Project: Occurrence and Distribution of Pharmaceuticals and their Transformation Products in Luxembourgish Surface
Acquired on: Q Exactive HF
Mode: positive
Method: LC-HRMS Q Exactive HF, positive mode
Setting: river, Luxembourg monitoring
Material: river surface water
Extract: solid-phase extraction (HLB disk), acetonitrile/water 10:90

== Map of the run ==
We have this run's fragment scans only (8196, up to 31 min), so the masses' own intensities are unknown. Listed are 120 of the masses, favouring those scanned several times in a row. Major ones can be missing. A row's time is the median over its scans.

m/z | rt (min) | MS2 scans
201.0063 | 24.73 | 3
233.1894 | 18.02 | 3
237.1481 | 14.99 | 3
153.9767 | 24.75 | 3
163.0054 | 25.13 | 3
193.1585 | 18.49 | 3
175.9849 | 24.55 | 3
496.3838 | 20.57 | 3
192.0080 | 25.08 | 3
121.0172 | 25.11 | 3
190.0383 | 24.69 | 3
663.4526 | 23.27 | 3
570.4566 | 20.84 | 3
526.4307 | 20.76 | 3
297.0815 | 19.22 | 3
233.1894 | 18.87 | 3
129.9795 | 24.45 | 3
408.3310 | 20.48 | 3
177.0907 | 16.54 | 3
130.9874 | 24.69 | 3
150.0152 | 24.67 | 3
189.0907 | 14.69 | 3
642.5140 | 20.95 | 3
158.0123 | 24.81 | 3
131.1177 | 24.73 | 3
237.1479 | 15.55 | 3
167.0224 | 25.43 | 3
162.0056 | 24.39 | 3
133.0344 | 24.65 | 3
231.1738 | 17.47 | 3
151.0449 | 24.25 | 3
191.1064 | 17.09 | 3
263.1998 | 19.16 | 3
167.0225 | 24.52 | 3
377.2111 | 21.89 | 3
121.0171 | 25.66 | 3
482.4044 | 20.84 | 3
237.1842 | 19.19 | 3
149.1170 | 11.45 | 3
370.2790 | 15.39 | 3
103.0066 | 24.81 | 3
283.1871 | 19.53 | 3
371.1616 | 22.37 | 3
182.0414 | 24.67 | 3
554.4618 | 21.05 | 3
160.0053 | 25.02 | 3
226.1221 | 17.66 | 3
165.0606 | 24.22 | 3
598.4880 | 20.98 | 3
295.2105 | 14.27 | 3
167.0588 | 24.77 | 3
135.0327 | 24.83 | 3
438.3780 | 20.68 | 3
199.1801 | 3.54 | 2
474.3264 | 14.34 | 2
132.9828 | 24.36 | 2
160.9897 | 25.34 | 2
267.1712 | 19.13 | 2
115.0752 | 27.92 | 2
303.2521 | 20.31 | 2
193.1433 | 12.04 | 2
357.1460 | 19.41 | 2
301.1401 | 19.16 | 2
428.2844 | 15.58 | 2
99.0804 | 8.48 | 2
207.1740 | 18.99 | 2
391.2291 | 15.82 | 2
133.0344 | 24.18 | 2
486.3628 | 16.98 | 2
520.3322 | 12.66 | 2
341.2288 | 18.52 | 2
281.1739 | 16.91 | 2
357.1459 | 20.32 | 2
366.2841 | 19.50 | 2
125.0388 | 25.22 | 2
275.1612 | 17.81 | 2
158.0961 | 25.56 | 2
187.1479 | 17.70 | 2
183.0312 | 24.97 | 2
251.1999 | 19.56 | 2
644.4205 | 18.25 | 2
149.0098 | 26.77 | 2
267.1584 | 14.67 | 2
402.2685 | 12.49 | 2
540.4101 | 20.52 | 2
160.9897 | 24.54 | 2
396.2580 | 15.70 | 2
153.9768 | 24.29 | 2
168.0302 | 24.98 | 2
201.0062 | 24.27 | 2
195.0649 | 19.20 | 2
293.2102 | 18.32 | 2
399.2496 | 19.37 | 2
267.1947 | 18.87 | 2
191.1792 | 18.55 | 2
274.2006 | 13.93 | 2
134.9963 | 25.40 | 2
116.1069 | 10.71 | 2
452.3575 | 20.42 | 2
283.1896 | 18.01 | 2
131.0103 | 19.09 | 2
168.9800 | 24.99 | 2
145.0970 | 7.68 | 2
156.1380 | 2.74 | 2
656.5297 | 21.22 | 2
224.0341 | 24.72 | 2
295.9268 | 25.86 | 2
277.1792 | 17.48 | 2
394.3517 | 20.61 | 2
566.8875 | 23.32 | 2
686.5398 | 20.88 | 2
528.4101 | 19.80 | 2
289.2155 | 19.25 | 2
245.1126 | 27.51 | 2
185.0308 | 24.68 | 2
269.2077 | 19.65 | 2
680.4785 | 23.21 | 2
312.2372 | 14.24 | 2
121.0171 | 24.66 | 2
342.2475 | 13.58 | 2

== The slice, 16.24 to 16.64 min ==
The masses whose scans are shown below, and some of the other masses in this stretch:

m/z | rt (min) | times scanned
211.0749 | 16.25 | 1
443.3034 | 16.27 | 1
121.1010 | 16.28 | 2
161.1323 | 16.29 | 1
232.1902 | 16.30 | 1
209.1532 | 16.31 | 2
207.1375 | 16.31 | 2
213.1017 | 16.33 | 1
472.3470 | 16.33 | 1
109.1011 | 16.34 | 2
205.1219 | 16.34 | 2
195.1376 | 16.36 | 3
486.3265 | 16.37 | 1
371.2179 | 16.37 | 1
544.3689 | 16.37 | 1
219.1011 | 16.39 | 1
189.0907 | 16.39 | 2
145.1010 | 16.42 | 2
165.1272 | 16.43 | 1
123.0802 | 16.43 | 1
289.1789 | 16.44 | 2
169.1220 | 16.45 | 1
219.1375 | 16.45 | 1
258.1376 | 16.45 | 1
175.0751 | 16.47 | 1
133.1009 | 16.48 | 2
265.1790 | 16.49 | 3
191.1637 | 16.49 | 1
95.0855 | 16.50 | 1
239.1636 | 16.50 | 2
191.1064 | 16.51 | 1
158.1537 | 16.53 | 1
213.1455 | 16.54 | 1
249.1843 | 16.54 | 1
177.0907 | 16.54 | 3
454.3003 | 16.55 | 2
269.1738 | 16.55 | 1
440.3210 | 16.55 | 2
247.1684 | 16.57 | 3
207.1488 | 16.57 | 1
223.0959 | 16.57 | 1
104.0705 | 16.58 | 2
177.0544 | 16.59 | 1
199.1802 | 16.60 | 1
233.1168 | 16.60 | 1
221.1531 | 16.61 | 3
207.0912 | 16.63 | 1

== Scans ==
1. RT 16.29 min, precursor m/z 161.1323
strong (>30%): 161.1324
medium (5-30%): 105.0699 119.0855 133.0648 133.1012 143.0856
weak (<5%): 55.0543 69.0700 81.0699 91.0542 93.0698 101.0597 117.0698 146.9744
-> Ion formula C12H17+; adduct and structure open.
Structure candidates for C12H18O [M+H-H2O]+, most likely first: 1-ethenyl-2-methyl-5-prop-1-en-2-ylcyclohex-2-en-1-ol, C=CC1(O)CC(C(=C)C)CC=C1C (0.06); 3-(6,6-dimethyl-2-bicyclo[3.1.1]hept-2-enyl)prop-2-en-1-ol, CC1(C)C2CC=C(C=CCO)C1C2 (0.04); none of these (0.90)
Assigned peaks: 55.0543 C4H7+; 69.0700 C5H9+ (C7H8 lost); 81.0699 C6H9+ (C6H8 lost); 91.0542 C7H7+ (C5H10 lost); 93.0698 C7H9+ (C5H8 lost); 105.0699 C8H9+ (C4H8 lost); 117.0698 C9H9+ (C3H8 lost); 119.0855 C9H11+ (C3H6 lost); 133.1012 C10H13+ (C2H4 lost); 161.1324 C12H17+ (precursor)

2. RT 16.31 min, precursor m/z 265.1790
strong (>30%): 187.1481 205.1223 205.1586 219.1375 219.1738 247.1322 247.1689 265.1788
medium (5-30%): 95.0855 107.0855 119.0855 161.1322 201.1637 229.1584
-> Best ion formula, uncertain: C16H25O3+.
Assigned peaks: 95.0855 C7H11+; 107.0855 C8H11+; 119.0855 C9H11+; 161.1322 C12H17+; 187.1481 C14H19+ (C2H6O3 lost); 201.1637 C15H21+ (CH2O2 + H2O lost); 205.1223 C13H17O2+ (C3H8O lost); 205.1586 C14H21O+ (C2H4O2 lost); 219.1375 C14H19O2+ (C2H6O lost); 219.1738 C15H23O+ (CH2O2 lost); 229.1584 C16H21O+ (2 H2O lost); 247.1689 C16H23O2+ (H2O lost); 265.1788 C16H25O3+ (precursor)

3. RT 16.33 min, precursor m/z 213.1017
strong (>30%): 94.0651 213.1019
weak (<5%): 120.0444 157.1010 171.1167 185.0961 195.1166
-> 1,3-Diphenylurea, O=C(Nc1ccccc1)Nc1ccccc1; C13H12N2O, [M+H]+. No standard was run. Likely class: Benzene and substituted derivatives.
Structure candidates for C13H12N2O [M+H]+, most likely first: 1,3-Diphenylurea, O=C(Nc1ccccc1)Nc1ccccc1 (0.97); none of these (0.03)
Assigned peaks: 94.0651 C6H8N+; 213.1019 C13H13N2O+ (precursor)

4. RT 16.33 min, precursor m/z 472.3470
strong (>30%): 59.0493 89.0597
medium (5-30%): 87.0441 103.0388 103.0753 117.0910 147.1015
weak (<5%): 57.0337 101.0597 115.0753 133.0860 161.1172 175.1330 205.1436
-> C22H50NO9+; most likely C22H46O9 as [M+NH4]+. No structure assigned.
Assigned peaks: 57.0337 C3H5O+; 59.0493 C3H7O+; 87.0441 C4H7O2+; 89.0597 C4H9O2+; 103.0388 C4H7O3+; 103.0753 C5H11O2+; 115.0753 C6H11O2+; 117.0910 C6H13O2+; 147.1015 C7H15O3+; 175.1330 C9H19O3+; 205.1436 C10H21O4+

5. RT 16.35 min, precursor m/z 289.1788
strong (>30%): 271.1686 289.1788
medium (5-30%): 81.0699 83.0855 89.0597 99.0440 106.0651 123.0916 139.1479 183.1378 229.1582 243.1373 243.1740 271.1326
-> Ion formula C18H25O3+; adduct and structure open.
Assigned peaks: 81.0699 C6H9+; 83.0855 C6H11+; 99.0440 C5H7O2+; 139.1479 C10H19+; 183.1378 C11H19O2+; 229.1582 C16H21O+ (C2H4O2 lost); 243.1373 C16H19O2+ (C2H6O lost); 243.1740 C17H23O+ (CH2O2 lost); 271.1686 C18H23O2+ (H2O lost); 289.1788 C18H25O3+ (precursor)

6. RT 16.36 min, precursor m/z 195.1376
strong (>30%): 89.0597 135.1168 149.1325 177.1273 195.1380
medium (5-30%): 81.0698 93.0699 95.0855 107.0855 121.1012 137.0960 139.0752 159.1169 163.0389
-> C12H19O2+; most likely C12H18O2 as [M+H]+. No structure assigned.
Assigned peaks: 81.0698 C6H9+; 93.0699 C7H9+; 95.0855 C7H11+; 107.0855 C8H11+ (C4H8O2 lost); 121.1012 C9H13+ (C3H6O2 lost); 135.1168 C10H15+ (C2H4O2 lost); 137.0960 C9H13O+ (C3H6O lost); 139.0752 C8H11O2+ (C4H8 lost); 149.1325 C11H17+ (CH2O2 lost); 159.1169 C12H15+ (2 H2O lost); 177.1273 C12H17O+ (H2O lost); 195.1380 C12H19O2+ (precursor)

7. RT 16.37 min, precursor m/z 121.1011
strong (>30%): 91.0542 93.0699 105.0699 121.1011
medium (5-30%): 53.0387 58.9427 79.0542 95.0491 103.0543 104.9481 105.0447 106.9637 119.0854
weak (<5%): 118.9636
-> Ion formula C9H13+; adduct and structure open.
Assigned peaks: 53.0387 C4H5+ (C5H8 lost); 79.0542 C6H7+ (C3H6 lost); 91.0542 C7H7+ (C2H6 lost); 93.0699 C7H9+ (C2H4 lost); 105.0699 C8H9+ (CH4 lost); 121.1011 C9H13+ (precursor)

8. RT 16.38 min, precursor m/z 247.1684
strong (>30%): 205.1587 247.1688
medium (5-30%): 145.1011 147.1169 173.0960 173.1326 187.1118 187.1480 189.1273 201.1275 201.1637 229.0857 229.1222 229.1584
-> Ion formula C16H23O2+; adduct and structure open.
Assigned peaks: 145.1011 C11H13+; 147.1169 C11H15+; 173.0960 C12H13O+ (C4H10O lost); 173.1326 C13H17+ (C3H6O2 lost); 187.1118 C13H15O+ (C3H8O lost); 187.1480 C14H19+ (C2H4O2 lost); 189.1273 C13H17O+ (C3H6O lost); 201.1275 C14H17O+ (C2H6O lost); 201.1637 C15H21+ (CH2O2 lost); 205.1587 C14H21O+ (C2H2O lost); 229.1584 C16H21O+ (H2O lost); 247.1688 C16H23O2+ (precursor)

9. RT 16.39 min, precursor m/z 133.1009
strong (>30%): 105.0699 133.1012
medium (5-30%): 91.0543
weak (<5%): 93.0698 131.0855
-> Ion formula C10H13+; adduct and structure open.
Assigned peaks: 91.0543 C7H7+ (C3H6 lost); 105.0699 C8H9+ (C2H4 lost); 133.1012 C10H13+ (precursor)

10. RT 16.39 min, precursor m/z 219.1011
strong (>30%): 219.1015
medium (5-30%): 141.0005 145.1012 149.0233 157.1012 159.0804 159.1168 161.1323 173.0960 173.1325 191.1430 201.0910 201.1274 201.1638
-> Ion formula C13H15O3+; adduct and structure open.
Assigned peaks: 145.1012 C11H13+ (C2H2O3 lost); 149.0233 C8H5O3+ (C5H10 lost); 157.1012 C12H13+ (CH2O3 lost); 159.0804 C11H11O+ (C2H4O2 lost); 173.0960 C12H13O+ (CH2O2 lost); 201.0910 C13H13O2+ (H2O lost); 219.1015 C13H15O3+ (precursor)

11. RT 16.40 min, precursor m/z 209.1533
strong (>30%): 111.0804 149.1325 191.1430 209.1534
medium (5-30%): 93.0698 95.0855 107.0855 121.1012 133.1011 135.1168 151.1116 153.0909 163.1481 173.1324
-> Ion formula C13H21O2+; adduct and structure open.
Assigned peaks: 93.0698 C7H9+; 95.0855 C7H11+; 107.0855 C8H11+; 111.0804 C7H11O+ (C6H10O lost); 121.1012 C9H13+ (C4H8O2 lost); 133.1011 C10H13+ (C3H8O2 lost); 135.1168 C10H15+ (C3H6O2 lost); 149.1325 C11H17+ (C2H4O2 lost); 151.1116 C10H15O+ (C3H6O lost); 153.0909 C9H13O2+ (C4H8 lost); 163.1481 C12H19+ (CH2O2 lost); 173.1324 C13H17+ (2 H2O lost); 191.1430 C13H19O+ (H2O lost); 209.1534 C13H21O2+ (precursor)

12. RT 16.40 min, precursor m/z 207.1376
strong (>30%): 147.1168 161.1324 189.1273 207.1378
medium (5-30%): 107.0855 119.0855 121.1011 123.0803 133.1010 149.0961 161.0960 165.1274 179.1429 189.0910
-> Ion formula C13H19O2+; adduct and structure open.
Assigned peaks: 107.0855 C8H11+; 119.0855 C9H11+ (C4H8O2 lost); 121.1011 C9H13+ (C4H6O2 lost); 123.0803 C8H11O+ (C5H8O lost); 133.1010 C10H13+ (C3H6O2 lost); 147.1168 C11H15+ (C2H4O2 lost); 149.0961 C10H13O+ (C3H6O lost); 161.0960 C11H13O+ (C2H6O lost); 161.1324 C12H17+ (CH2O2 lost); 165.1274 C11H17O+ (C2H2O lost); 179.1429 C12H19O+ (CO lost); 189.1273 C13H17O+ (H2O lost); 207.1378 C13H19O2+ (precursor)

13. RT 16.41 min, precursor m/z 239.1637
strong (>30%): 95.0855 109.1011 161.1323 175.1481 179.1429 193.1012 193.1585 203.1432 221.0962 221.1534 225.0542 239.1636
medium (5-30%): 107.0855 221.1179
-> Ion formula C14H23O3+; adduct and structure open.
Assigned peaks: 95.0855 C7H11+; 107.0855 C8H11+; 109.1011 C8H13+; 161.1323 C12H17+ (C2H6O3 lost); 175.1481 C13H19+ (CH2O2 + H2O lost); 179.1429 C12H19O+ (C2H4O2 lost); 193.1585 C13H21O+ (CH2O2 lost); 203.1432 C14H19O+ (2 H2O lost); 221.1534 C14H21O2+ (H2O lost); 239.1636 C14H23O3+ (precursor)

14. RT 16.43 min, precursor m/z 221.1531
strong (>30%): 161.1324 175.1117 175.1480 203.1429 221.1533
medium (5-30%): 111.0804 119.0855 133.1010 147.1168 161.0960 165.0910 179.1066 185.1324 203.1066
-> Ion formula C14H21O2+; adduct and structure open.
Assigned peaks: 111.0804 C7H11O+; 119.0855 C9H11+; 133.1010 C10H13+ (C4H8O2 lost); 147.1168 C11H15+ (C3H6O2 lost); 161.0960 C11H13O+ (C3H8O lost); 161.1324 C12H17+ (C2H4O2 lost); 165.0910 C10H13O2+ (C4H8 lost); 175.1117 C12H15O+ (C2H6O lost); 175.1480 C13H19+ (CH2O2 lost); 179.1066 C11H15O2+ (C3H6 lost); 185.1324 C14H17+ (2 H2O lost); 203.1429 C14H19O+ (H2O lost); 221.1533 C14H21O2+ (precursor)

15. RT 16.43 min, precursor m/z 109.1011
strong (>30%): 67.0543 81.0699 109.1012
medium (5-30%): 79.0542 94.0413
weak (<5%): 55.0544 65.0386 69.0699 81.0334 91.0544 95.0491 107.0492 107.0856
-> Ion formula C8H13+; adduct and structure open.
Assigned peaks: 55.0544 C4H7+ (C4H6 lost); 67.0543 C5H7+ (C3H6 lost); 79.0542 C6H7+ (C2H6 lost); 81.0699 C6H9+ (C2H4 lost); 109.1012 C8H13+ (precursor)

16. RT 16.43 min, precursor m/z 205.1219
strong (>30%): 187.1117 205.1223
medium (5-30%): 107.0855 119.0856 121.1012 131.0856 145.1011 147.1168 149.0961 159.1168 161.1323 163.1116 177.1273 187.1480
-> Ion formula C13H17O2+; adduct and structure open.
Assigned peaks: 107.0855 C8H11+ (C5H6O2 lost); 119.0856 C9H11+ (C4H6O2 lost); 121.1012 C9H13+ (C4H4O2 lost); 131.0856 C10H11+ (C3H6O2 lost); 145.1011 C11H13+ (C2H4O2 lost); 147.1168 C11H15+ (C2H2O2 lost); 149.0961 C10H13O+ (C3H4O lost); 159.1168 C12H15+ (CH2O2 lost); 161.1323 C12H17+ (CO2 lost); 163.1116 C11H15O+ (C2H2O lost); 177.1273 C12H17O+ (CO lost); 187.1117 C13H15O+ (H2O lost); 205.1223 C13H17O2+ (precursor)

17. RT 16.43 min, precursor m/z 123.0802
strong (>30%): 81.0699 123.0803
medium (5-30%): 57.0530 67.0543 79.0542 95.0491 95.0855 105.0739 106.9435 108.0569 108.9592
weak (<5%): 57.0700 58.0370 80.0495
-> C8H11O+; most likely C8H10O as [M+H]+. No structure assigned.
Structure candidates for C8H10O [M+H]+, most likely first: 3,4-Xylenol, Cc1ccc(O)cc1C (0.06); 2-Methylbenzyl alcohol, Cc1ccccc1CO (0.04); 2,4-dimethylphenol, Cc1ccc(O)c(C)c1 (0.04); 4-Ethylphenol, CCc1ccc(O)cc1 (0.04); 2,6-Xylenol, Cc1cccc(C)c1O (0.04); none of these (0.78)
Assigned peaks: 57.0700 C4H9+ (C4H2O lost); 67.0543 C5H7+ (C3H4O lost); 79.0542 C6H7+ (C2H4O lost); 81.0699 C6H9+ (C2H2O lost); 95.0491 C6H7O+ (C2H4 lost); 95.0855 C7H11+ (CO lost); 123.0803 C8H11O+ (precursor)

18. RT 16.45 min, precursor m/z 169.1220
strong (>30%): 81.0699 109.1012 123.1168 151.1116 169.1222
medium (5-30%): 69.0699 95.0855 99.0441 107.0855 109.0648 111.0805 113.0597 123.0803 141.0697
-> Ion formula C10H17O2+; adduct and structure open.
Assigned peaks: 69.0699 C5H9+; 81.0699 C6H9+ (C4H8O2 lost); 95.0855 C7H11+ (C3H6O2 lost); 99.0441 C5H7O2+ (C5H10 lost); 107.0855 C8H11+ (C2H6O2 lost); 109.0648 C7H9O+ (C3H8O lost); 109.1012 C8H13+ (C2H4O2 lost); 111.0805 C7H11O+ (C3H6O lost); 113.0597 C6H9O2+ (C4H8 lost); 123.0803 C8H11O+ (C2H6O lost); 123.1168 C9H15+ (CH2O2 lost); 151.1116 C10H15O+ (H2O lost); 169.1222 C10H17O2+ (precursor)

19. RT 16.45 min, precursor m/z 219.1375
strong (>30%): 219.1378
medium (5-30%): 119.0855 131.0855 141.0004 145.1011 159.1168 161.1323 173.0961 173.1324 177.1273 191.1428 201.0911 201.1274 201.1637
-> Ion formula C14H19O2+; adduct and structure open.
Assigned peaks: 119.0855 C9H11+; 131.0855 C10H11+ (C4H8O2 lost); 145.1011 C11H13+ (C3H6O2 lost); 159.1168 C12H15+ (C2H4O2 lost); 161.1323 C12H17+ (C2H2O2 lost); 173.0961 C12H13O+ (C2H6O lost); 173.1324 C13H17+ (CH2O2 lost); 177.1273 C12H17O+ (C2H2O lost); 191.1428 C13H19O+ (CO lost); 201.1274 C14H17O+ (H2O lost); 219.1378 C14H19O2+ (precursor)

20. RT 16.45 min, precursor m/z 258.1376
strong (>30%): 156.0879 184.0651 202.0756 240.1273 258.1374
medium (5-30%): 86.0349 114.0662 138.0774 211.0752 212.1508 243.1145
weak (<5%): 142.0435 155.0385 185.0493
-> [M+H]+ of Terbutrynesulfoxide (C10H19N5OS); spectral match. N(CC)c1nc(NC(C)(C)C)nc(S(C)=O)n1.
Assigned peaks: 114.0662 C4H8N3O+; 138.0774 C5H8N5+; 142.0435 C5H8N3S+; 155.0385 C5H7N4S+; 156.0879 C5H10N5O+; 184.0651 C6H10N5S+ (C4H10O lost); 185.0493 C6H9N4OS+ (C4H11N lost); 202.0756 C6H12N5OS+ (C4H8 lost); 212.1508 C9H18N5O+ (CH2S lost); 240.1273 C10H18N5S+ (H2O lost); 258.1374 C10H20N5OS+ (precursor)

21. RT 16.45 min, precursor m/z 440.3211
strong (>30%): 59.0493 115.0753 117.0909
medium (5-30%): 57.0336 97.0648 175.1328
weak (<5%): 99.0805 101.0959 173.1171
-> C21H46NO8+; most likely C21H42O8 as [M+NH4]+. No structure assigned.
Structure candidates for C21H42O8 [M+NH4]+, most likely first: CC(O)COC(C)COC(C)COC(C)COC(C)COC(C)COCC1CO1 (in silico) (0.10); CC(=O)COC(C)COC(C)COC(C)COC(C)COC(C)COC(C)CO (in silico) (0.03); none of these (0.87)
Assigned peaks: 57.0336 C3H5O+; 59.0493 C3H7O+; 97.0648 C6H9O+; 115.0753 C6H11O2+; 117.0909 C6H13O2+; 175.1328 C9H19O3+

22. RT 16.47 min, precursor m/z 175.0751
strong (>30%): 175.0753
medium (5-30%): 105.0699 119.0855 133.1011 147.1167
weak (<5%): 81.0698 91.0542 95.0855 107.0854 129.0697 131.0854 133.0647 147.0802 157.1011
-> Ion formula C11H11O2+; adduct and structure open.
Assigned peaks: 91.0542 C7H7+ (C4H4O2 lost); 105.0699 C8H9+ (C3H2O2 lost); 119.0855 C9H11+ (C2O2 lost); 129.0697 C10H9+ (CH2O2 lost); 131.0854 C10H11+ (CO2 lost); 133.0647 C9H9O+ (C2H2O lost); 147.0802 C10H11O+ (CO lost); 175.0753 C11H11O2+ (precursor)

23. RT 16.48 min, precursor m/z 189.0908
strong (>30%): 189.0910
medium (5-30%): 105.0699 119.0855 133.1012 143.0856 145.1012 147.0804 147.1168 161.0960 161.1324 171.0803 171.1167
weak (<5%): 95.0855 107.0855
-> Ion formula C12H13O2+; adduct and structure open.
Assigned peaks: 105.0699 C8H9+ (C4H4O2 lost); 107.0855 C8H11+ (C4H2O2 lost); 119.0855 C9H11+ (C3H2O2 lost); 133.1012 C10H13+ (C2O2 lost); 143.0856 C11H11+ (CH2O2 lost); 145.1012 C11H13+ (CO2 lost); 147.0804 C10H11O+ (C2H2O lost); 161.0960 C11H13O+ (CO lost); 171.0803 C12H11O+ (H2O lost); 189.0910 C12H13O2+ (precursor)

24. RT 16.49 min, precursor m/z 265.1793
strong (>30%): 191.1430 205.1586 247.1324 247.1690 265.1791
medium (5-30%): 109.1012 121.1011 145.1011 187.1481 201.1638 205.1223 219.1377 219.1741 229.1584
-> Ion formula C16H25O3+; adduct and structure open.
Assigned peaks: 109.1012 C8H13+; 121.1011 C9H13+; 145.1011 C11H13+; 187.1481 C14H19+ (C2H6O3 lost); 191.1430 C13H19O+ (C3H6O2 lost); 201.1638 C15H21+ (CH2O2 + H2O lost); 205.1223 C13H17O2+ (C3H8O lost); 205.1586 C14H21O+ (C2H4O2 lost); 219.1377 C14H19O2+ (C2H6O lost); 219.1741 C15H23O+ (CH2O2 lost); 229.1584 C16H21O+ (2 H2O lost); 247.1690 C16H23O2+ (H2O lost); 265.1791 C16H25O3+ (precursor)

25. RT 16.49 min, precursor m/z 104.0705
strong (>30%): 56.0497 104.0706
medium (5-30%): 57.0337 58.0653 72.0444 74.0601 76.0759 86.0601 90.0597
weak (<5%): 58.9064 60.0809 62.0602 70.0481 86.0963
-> Ion formula C4H10NO2+; adduct and structure open.
Assigned peaks: 56.0497 C3H6N+ (CH4O2 lost); 57.0337 C3H5O+ (CH5NO lost); 58.0653 C3H8N+ (CH2O2 lost); 60.0809 C3H10N+ (CO2 lost); 72.0444 C3H6NO+ (CH4O lost); 74.0601 C3H8NO+ (CH2O lost); 76.0759 C3H10NO+ (CO lost); 86.0601 C4H8NO+ (H2O lost); 104.0706 C4H10NO2+ (precursor)

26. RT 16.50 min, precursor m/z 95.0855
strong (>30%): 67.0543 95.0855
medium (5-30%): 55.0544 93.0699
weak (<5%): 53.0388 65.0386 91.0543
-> Ion formula C7H11+; adduct and structure open.
Assigned peaks: 53.0388 C4H5+ (C3H6 lost); 55.0544 C4H7+ (C3H4 lost); 65.0386 C5H5+ (C2H6 lost); 67.0543 C5H7+ (C2H4 lost); 95.0855 C7H11+ (precursor)

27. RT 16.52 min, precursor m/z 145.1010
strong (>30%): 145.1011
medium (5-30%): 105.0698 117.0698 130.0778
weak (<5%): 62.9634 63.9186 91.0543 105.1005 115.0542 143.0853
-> Ion formula C11H13+; adduct and structure open.
Assigned peaks: 91.0543 C7H7+ (C4H6 lost); 105.0698 C8H9+ (C3H4 lost); 115.0542 C9H7+ (C2H6 lost); 117.0698 C9H9+ (C2H4 lost); 130.0778 C10H10+•; 145.1011 C11H13+ (precursor)

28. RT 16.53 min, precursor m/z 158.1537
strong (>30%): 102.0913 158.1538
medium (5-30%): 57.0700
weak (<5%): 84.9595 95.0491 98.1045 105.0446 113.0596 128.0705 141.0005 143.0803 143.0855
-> C9H20NO+; most likely C9H19NO as [M+H]+. No structure assigned.
Assigned peaks: 57.0700 C4H9+; 102.0913 C5H12NO+ (C4H8 lost); 158.1538 C9H20NO+ (precursor)

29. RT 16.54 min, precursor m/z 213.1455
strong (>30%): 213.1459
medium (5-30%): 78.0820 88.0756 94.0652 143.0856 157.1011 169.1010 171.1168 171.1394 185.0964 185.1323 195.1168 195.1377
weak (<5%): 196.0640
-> Best ion formula, uncertain: C10H22NaO3+. This ion alone may not settle the call.

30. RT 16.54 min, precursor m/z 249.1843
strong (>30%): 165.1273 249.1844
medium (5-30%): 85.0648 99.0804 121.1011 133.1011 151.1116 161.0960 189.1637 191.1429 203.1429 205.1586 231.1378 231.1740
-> Ion formula C16H25O2+; adduct and structure open.
Assigned peaks: 85.0648 C5H9O+; 99.0804 C6H11O+; 121.1011 C9H13+; 133.1011 C10H13+; 151.1116 C10H15O+ (C6H10O lost); 161.0960 C11H13O+ (C5H12O lost); 165.1273 C11H17O+ (C5H8O lost); 189.1637 C14H21+ (C2H4O2 lost); 191.1429 C13H19O+ (C3H6O lost); 203.1429 C14H19O+ (C2H6O lost); 205.1586 C14H21O+ (C2H4O lost); 231.1740 C16H23O+ (H2O lost); 249.1844 C16H25O2+ (precursor)

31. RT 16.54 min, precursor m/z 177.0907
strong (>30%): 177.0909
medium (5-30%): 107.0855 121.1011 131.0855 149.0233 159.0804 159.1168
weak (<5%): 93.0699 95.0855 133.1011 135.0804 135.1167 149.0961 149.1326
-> Ion formula C11H13O2+; adduct and structure open. This scan alone may not settle the call.
Assigned peaks: 93.0699 C7H9+ (C4H4O2 lost); 95.0855 C7H11+ (C4H2O2 lost); 107.0855 C8H11+ (C3H2O2 lost); 121.1011 C9H13+ (C2O2 lost); 131.0855 C10H11+ (CH2O2 lost); 133.1011 C10H13+ (CO2 lost); 135.0804 C9H11O+ (C2H2O lost); 149.0961 C10H13O+ (CO lost); 159.0804 C11H11O+ (H2O lost); 177.0909 C11H13O2+ (precursor)

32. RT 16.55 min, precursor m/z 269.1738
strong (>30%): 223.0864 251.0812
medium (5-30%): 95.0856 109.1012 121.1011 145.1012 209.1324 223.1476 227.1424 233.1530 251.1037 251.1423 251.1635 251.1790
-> Best ion formula, uncertain: C15H25O4+.

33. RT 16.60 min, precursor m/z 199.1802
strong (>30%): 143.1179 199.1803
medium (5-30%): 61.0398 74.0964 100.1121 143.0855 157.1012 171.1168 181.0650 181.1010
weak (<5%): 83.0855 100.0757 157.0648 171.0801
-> C11H23N2O+; most likely C11H22N2O as [M+H]+. No structure assigned.
Structure candidates for C11H22N2O [M+H]+, most likely first: 1-tert-butyl-3-cyclohexylurea, CC(C)(C)NC(=O)NC1CCCCC1 (0.11); none of these (0.89)
Assigned peaks: 74.0964 C4H12N+; 100.1121 C6H14N+ (C5H9NO lost); 143.1179 C7H15N2O+ (C4H8 lost); 199.1803 C11H23N2O+ (precursor)

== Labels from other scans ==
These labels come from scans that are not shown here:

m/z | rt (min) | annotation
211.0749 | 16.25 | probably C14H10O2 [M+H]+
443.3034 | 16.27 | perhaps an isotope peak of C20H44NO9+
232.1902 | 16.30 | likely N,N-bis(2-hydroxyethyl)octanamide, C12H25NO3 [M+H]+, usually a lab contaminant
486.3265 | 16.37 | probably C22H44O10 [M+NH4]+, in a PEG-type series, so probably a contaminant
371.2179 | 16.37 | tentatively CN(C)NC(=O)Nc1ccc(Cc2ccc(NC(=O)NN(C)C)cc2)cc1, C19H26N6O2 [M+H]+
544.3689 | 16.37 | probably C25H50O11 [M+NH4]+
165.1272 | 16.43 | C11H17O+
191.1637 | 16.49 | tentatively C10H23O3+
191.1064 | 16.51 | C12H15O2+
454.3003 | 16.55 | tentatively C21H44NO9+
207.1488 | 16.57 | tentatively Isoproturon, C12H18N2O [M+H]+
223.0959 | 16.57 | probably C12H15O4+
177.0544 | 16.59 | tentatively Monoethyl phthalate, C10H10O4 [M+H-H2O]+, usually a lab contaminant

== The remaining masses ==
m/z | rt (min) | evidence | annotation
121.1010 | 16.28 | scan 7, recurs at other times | C9H13+ (perhaps background, or a peak's tail)
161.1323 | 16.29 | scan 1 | C12H17+
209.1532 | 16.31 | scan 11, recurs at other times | C13H21O2+ (perhaps background, or a peak's tail)
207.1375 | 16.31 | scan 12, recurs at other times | C13H19O2+ (perhaps background, or a peak's tail)
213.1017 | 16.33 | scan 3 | 1,3-Diphenylurea, C13H12N2O [M+H]+, usually a lab contaminant
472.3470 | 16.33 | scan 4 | probably C22H46O9 [M+NH4]+
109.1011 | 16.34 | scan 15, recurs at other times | C8H13+ (perhaps background, or a peak's tail)
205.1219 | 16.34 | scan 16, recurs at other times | C13H17O2+ (perhaps background, or a peak's tail)
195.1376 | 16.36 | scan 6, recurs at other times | probably C12H18O2 [M+H]+ (perhaps background, or a peak's tail)
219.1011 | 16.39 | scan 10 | C13H15O3+
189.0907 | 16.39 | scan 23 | C12H13O2+
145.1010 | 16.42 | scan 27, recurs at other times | C11H13+ (perhaps background, or a peak's tail)
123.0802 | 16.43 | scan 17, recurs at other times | probably C8H10O [M+H]+ (perhaps background, or a peak's tail)
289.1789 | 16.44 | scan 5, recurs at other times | C18H25O3+ (perhaps background, or a peak's tail)
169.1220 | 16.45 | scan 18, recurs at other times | C10H17O2+ (perhaps background, or a peak's tail)
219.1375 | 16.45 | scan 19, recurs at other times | C14H19O2+ (perhaps background, or a peak's tail)
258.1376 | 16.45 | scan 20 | putatively Terbutrynesulfoxide, C10H19N5OS [M+H]+
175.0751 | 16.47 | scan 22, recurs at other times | C11H11O2+ (perhaps background, or a peak's tail)
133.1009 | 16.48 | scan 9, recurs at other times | C10H13+ (perhaps background, or a peak's tail)
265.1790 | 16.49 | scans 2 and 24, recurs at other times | tentatively C16H25O3+ (perhaps background, or a peak's tail)
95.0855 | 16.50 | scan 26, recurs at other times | C7H11+ (perhaps background, or a peak's tail)
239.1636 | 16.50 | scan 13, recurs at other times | C14H23O3+ (perhaps background, or a peak's tail)
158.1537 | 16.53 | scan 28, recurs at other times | probably C9H19NO [M+H]+ (perhaps background, or a peak's tail)
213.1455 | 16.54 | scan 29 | tentatively C10H22NaO3+
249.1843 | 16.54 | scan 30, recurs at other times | C16H25O2+ (perhaps background, or a peak's tail)
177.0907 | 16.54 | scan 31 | probably C11H13O2+
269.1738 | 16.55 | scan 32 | tentatively C15H25O4+
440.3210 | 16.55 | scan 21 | probably C21H42O8 [M+NH4]+
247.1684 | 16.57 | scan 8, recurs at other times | C16H23O2+ (perhaps background, or a peak's tail)
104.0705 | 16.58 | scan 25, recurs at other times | C4H10NO2+ (perhaps background, or a peak's tail)
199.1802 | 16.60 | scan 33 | probably C11H22N2O [M+H]+
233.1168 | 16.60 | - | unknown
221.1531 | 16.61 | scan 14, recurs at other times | C14H21O2+ (perhaps background, or a peak's tail)
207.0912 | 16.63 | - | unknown